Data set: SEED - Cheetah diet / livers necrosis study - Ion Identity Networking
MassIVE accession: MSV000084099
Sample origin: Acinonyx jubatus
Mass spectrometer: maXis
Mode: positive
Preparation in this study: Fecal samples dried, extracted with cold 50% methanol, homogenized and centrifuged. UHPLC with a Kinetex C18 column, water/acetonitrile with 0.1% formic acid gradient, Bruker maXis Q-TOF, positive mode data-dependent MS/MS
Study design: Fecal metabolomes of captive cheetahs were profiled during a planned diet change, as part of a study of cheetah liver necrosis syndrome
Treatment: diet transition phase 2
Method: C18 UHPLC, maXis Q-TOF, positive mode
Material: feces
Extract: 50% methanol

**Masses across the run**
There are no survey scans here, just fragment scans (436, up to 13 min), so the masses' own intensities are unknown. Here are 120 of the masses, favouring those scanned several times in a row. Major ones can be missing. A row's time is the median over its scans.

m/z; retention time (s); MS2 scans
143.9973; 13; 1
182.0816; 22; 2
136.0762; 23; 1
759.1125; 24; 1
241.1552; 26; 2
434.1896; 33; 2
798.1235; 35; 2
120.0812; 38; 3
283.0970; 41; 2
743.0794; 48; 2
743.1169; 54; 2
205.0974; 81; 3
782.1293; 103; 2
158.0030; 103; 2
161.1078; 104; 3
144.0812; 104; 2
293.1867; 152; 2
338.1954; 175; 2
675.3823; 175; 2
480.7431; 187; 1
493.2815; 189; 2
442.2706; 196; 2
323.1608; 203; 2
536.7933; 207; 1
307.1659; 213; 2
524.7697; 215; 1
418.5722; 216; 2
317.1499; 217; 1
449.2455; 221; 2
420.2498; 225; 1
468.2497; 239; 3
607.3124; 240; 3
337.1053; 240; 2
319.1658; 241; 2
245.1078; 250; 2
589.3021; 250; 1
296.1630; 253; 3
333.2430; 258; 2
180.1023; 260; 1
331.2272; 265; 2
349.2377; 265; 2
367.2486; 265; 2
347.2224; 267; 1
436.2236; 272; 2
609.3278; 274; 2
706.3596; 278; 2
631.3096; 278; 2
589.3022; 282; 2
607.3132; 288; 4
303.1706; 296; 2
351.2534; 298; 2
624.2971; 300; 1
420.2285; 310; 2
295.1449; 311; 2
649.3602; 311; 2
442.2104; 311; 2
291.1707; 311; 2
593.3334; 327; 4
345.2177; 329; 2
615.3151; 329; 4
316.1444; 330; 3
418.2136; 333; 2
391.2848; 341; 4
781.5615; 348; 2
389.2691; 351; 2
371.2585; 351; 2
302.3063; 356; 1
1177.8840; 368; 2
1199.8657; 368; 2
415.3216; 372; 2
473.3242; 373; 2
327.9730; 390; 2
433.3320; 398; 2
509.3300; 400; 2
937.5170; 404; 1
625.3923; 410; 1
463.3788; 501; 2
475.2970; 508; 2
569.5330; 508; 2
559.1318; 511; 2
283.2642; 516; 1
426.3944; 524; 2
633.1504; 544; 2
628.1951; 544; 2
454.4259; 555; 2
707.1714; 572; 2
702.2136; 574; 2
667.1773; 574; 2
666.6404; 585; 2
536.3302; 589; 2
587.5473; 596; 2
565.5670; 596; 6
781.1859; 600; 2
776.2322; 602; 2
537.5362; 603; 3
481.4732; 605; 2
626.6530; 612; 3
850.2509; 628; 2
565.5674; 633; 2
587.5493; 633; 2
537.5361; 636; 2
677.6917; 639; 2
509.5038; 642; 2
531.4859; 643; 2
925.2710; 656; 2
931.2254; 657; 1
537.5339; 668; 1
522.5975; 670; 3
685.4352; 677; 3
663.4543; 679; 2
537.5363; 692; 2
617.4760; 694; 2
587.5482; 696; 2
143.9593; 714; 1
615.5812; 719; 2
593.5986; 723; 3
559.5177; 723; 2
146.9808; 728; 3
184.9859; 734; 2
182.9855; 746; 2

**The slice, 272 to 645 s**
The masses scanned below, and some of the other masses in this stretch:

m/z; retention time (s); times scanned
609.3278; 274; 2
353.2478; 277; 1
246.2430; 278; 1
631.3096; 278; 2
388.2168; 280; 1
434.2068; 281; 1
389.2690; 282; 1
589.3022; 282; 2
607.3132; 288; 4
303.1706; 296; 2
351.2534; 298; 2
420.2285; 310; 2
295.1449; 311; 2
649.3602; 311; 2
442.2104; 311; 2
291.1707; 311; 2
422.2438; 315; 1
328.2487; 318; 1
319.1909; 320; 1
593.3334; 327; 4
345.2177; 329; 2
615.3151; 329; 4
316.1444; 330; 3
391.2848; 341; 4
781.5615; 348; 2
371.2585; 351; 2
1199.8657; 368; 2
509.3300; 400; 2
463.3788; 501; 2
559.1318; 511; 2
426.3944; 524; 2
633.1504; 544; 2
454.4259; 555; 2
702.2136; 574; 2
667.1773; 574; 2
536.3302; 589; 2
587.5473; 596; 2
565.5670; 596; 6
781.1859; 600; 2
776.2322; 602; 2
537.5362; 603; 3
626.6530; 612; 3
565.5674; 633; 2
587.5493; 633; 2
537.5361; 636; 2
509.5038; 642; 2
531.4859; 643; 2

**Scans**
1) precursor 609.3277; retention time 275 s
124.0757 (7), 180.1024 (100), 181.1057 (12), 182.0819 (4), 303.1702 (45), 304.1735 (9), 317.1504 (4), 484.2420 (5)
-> Peaks explained: 303.1702 C17H23N2O3+, 180.1024 C10H14NO2+, 124.0757 C7H10NO+. C33H45N4O7+; most likely C33H44N4O7 as [M+H]+. No structure assigned. Likely class: Tetrapyrroles and derivatives.

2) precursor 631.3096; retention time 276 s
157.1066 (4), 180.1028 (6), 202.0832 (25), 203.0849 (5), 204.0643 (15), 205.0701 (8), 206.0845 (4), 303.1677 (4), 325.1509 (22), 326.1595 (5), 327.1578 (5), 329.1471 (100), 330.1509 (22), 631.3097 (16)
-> Appears at about the same time as scan 1, and the two masses fit one molecule, C33H44N4O7, as [M+H]+ there and [M+Na]+ here. So this ion is probably C33H44N4NaO7+.
Ranked candidates for C33H44N4O7 [M+Na]+:
  25% CCC1=C(C)C(Cc2[nH]c(Cc3[nH]c(CC4NC(=O)C(C)=C4CCO)c(C)c3CCC(=O)O)c(CCC(=O)O)c2C)NC1=O
  75% other

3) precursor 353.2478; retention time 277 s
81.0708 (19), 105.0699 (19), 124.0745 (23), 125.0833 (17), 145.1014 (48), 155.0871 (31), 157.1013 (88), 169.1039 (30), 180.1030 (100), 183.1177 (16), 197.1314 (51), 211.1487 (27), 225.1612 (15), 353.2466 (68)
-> Composition C24H33O2+; not identified further. A better scan would help confirm this.

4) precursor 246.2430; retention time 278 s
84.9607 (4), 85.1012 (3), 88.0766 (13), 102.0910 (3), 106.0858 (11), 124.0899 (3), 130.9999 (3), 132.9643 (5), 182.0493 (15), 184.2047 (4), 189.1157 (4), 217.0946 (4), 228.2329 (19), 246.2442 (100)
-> Losses from the precursor: H2O to 228.2329. Composition C14H32NO2+; not identified further. A better scan would help confirm this.
Ranked candidates for C14H28O2 [M+NH4]+:
  25% Myristic acid, CCCCCCCCCCCCCC(=O)O
  75% other

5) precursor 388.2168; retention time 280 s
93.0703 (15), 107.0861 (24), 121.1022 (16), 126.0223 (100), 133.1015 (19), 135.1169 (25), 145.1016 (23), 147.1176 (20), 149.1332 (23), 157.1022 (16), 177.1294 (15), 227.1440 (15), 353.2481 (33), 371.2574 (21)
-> Small ions: 149.1332 C11H17+, 147.1176 C11H15+, 145.1016 C11H13+, 135.1169 C10H15+, 107.0861 C8H11+.

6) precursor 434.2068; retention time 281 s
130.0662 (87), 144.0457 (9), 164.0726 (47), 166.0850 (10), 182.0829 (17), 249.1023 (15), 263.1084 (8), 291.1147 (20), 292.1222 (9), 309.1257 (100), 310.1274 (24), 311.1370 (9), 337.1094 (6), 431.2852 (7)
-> Tentative composition C25H28N3O4+. A better scan would help confirm this.

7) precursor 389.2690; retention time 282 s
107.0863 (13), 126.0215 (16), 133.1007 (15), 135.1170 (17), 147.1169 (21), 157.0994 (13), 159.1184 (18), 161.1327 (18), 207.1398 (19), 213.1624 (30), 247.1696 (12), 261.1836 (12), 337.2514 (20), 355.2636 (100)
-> Composition C24H37O4+; not identified further. A better scan would help confirm this.

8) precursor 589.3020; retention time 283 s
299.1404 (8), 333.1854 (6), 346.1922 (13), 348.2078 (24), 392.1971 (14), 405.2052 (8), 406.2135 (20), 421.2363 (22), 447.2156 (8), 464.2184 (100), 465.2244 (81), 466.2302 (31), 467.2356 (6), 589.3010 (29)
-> C33H41N4O6+; most likely C33H40N4O6 as [M+H]+. No structure assigned. Likely class: Tetrapyrroles and derivatives.
Ranked candidates for C33H40N4O6 [M+H]+:
  13% CC=C1C(=CC2=NC(=Cc3[nH]c(CC4NC(=O)C(CC)=C4C)c(C)c3CCC(=O)O)C(CCC(=O)O)=C2C)NC(=O)C1C (in silico)
  87% other

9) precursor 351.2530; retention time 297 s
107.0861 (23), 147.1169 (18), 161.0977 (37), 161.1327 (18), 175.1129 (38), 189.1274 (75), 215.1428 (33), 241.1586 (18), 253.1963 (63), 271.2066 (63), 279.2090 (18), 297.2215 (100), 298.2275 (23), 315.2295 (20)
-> Losses from the precursor: 3 H2O to 297.2215. [M+H]+ of C21H34O4; best candidate, uncertain: Pregnanetriolone, CC(O)C1(O)CCC2C3CCC4CC(O)CCC4(C)C3C(=O)CC21C. Likely class: Steroids and steroid derivatives.
Ranked candidates for C21H34O4 [M+H]+:
  52% Pregnanetriolone, CC(O)C1(O)CCC2C3CCC4CC(O)CCC4(C)C3C(=O)CC21C
  11% CC(O)C1C(O)CC2C3CCC4CC(O)CCC4(C)C3C(=O)CC21C
  4% CC(O)C1CCC2C3CCC4CC(O)CC(O)C4(C)C3C(=O)CC12C
  33% other

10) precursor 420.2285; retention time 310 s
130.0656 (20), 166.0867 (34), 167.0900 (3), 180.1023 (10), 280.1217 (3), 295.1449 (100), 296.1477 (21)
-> Peaks explained: 295.1449 C18H19N2O2+, 166.0867 C9H12NO2+, 130.0656 C9H8N+. Tentative composition C25H30N3O3+.

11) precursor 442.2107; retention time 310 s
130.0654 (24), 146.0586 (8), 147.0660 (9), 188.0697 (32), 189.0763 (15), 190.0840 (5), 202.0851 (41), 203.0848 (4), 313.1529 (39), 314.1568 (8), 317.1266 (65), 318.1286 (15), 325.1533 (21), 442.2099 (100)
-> C25H29N3NaO3+; most likely C25H29N3O3 as [M+Na]+. No structure assigned.

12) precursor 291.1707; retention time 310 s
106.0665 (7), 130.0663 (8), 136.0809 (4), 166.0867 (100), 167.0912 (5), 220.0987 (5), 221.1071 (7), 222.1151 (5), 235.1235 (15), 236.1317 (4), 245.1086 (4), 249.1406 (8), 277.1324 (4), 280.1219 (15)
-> Candidate ion formulas, none certain: C16H23N2O3+, score 0.33.

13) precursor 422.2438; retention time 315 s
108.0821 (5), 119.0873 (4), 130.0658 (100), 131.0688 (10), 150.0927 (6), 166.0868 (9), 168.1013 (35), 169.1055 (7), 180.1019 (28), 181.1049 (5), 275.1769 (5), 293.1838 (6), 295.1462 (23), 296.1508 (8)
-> C25H32N3O3+; most likely C25H31N3O3 as [M+H]+. No structure assigned.

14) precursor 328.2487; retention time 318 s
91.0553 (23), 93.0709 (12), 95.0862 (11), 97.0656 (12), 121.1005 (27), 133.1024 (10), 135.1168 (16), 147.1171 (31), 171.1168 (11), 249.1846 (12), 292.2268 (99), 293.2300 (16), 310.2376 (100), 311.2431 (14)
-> Losses from the precursor: H2O to 310.2376, 2 H2O to 292.2268. Tentatively the lipid NAE 16:2;O2 (C18H33NO4, [M+H]+).

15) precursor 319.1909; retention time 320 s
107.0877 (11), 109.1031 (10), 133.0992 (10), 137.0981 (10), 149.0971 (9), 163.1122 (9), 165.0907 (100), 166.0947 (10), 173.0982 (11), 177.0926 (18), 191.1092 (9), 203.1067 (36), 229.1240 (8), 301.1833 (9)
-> C19H27O4+; most likely C19H26O4 as [M+H]+. No structure assigned. A better scan would help confirm this.
Ranked candidates for C19H26O4 [M+H]+:
  11% Cc1c(C)c2c(c(C)c1O)C=CC(C)(CCCC(C)C(=O)O)O2 (in silico)
  89% other

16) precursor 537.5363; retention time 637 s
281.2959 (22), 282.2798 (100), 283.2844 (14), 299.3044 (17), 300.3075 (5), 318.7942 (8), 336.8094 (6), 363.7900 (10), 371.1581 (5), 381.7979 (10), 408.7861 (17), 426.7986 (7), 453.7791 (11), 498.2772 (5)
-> Assigned product ions: 282.2798 C18H36NO+, 281.2959 C18H37N2+. [M+H]+ of C34H68N2O2; a weak lead is N-[2-(hexadecanoylamino)ethyl]hexadecanamide, CCCCCCCCCCCCCCCC(=O)NCCNC(=O)CCCCCCCCCCCCCCC or something close to it. Likely class: Fatty Acyls.

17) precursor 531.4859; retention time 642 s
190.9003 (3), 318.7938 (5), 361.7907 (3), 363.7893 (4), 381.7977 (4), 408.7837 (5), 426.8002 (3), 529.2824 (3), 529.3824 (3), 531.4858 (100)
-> Composition C32H64N2NaO2+; not identified further. Another ion of the same compound would help confirm this.

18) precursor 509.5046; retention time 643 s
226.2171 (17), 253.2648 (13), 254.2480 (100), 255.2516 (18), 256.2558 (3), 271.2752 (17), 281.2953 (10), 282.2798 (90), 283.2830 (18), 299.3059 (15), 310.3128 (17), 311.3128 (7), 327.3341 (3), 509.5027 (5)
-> [M+H]+ of C32H64N2O2; a weak lead is N-[2-(tetradecanoylamino)ethyl]hexadecanamide, CCCCCCCCCCCCCCCC(=O)NCCNC(=O)CCCCCCCCCCCCC or something close to it. Likely class: Fatty Acyls.

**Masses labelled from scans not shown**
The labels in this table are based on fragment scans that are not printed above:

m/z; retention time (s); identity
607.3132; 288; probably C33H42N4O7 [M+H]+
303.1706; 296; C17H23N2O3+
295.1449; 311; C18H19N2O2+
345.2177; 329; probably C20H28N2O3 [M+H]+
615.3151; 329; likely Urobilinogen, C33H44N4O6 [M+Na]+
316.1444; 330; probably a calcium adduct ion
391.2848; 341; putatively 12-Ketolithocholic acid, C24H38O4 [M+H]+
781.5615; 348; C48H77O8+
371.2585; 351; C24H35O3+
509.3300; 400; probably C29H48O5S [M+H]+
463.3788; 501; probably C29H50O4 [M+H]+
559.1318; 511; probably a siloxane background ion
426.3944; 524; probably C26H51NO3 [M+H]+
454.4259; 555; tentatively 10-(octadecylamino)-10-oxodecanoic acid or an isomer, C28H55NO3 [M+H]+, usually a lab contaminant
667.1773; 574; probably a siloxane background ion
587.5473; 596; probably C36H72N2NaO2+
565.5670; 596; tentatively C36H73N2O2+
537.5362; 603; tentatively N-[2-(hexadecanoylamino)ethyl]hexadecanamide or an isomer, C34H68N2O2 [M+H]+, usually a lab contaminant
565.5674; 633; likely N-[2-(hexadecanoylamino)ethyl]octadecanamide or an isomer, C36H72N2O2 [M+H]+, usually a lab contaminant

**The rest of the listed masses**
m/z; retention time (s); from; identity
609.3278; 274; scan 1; probably C33H44N4O7 [M+H]+
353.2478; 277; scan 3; probably C24H33O2+
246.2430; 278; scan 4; probably C14H32NO2+
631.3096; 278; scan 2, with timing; probably [M+Na]+ of the molecule that gives 609.3278 (C33H44N4O7)
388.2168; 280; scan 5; not assigned
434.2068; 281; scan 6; tentatively C25H28N3O4+
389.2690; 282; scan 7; probably C24H37O4+
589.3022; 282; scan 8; probably C33H40N4O6 [M+H]+
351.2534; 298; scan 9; tentatively Pregnanetriolone, C21H34O4 [M+H]+
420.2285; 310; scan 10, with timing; probably [M+H]+ of the molecule that gives 442.2104 (C25H29N3O3)
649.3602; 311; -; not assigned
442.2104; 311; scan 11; probably C25H29N3O3 [M+Na]+
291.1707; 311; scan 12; not assigned
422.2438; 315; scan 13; probably C25H31N3O3 [M+H]+
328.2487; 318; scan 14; tentatively NAE 16:2;O2, C18H33NO4 [M+H]+
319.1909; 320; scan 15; probably C19H26O4 [M+H]+
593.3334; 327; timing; probably [M+H]+ of the molecule that gives 615.3151 (likely Urobilinogen)
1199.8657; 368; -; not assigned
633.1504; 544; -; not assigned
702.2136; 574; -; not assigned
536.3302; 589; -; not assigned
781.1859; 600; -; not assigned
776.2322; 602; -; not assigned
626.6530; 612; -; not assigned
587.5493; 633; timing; probably [M+Na]+ of the molecule that gives 565.5674 (likely N-[2-(hexadecanoylamino)ethyl]octadecanamide or an isomer), usually a lab contaminant
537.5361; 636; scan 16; tentatively N-[2-(hexadecanoylamino)ethyl]hexadecanamide or an isomer, C34H68N2O2 [M+H]+, usually a lab contaminant
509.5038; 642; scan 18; tentatively N-[2-(tetradecanoylamino)ethyl]hexadecanamide or an isomer, C32H64N2O2 [M+H]+, usually a lab contaminant
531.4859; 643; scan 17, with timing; probably [M+Na]+ of the molecule that gives 509.5038 (C32H64N2O2), usually a lab contaminant

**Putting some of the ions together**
- At 274 s, 2 masses probably come from one molecule, C33H44N4O7: 609.3278 [M+H]+ and 631.3096 [M+Na]+.
- At 311 s, 2 masses probably come from one molecule, C25H29N3O3: 442.2104 [M+Na]+ and 420.2285 [M+H]+.
- At 329 s, 2 masses probably come from one molecule, likely Urobilinogen (C33H44N4O6): 615.3151 [M+Na]+ and 593.3334 [M+H]+.
- At 633 s, 2 masses probably come from one molecule, likely N-[2-(hexadecanoylamino)ethyl]octadecanamide or an isomer (C36H72N2O2), usually a lab contaminant: 565.5674 [M+H]+ and 587.5493 [M+Na]+.
- At 642 s, 2 masses probably come from one molecule, tentatively N-[2-(tetradecanoylamino)ethyl]hexadecanamide or an isomer (C32H64N2O2), usually a lab contaminant: 509.5038 [M+H]+ and 531.4859 [M+Na]+.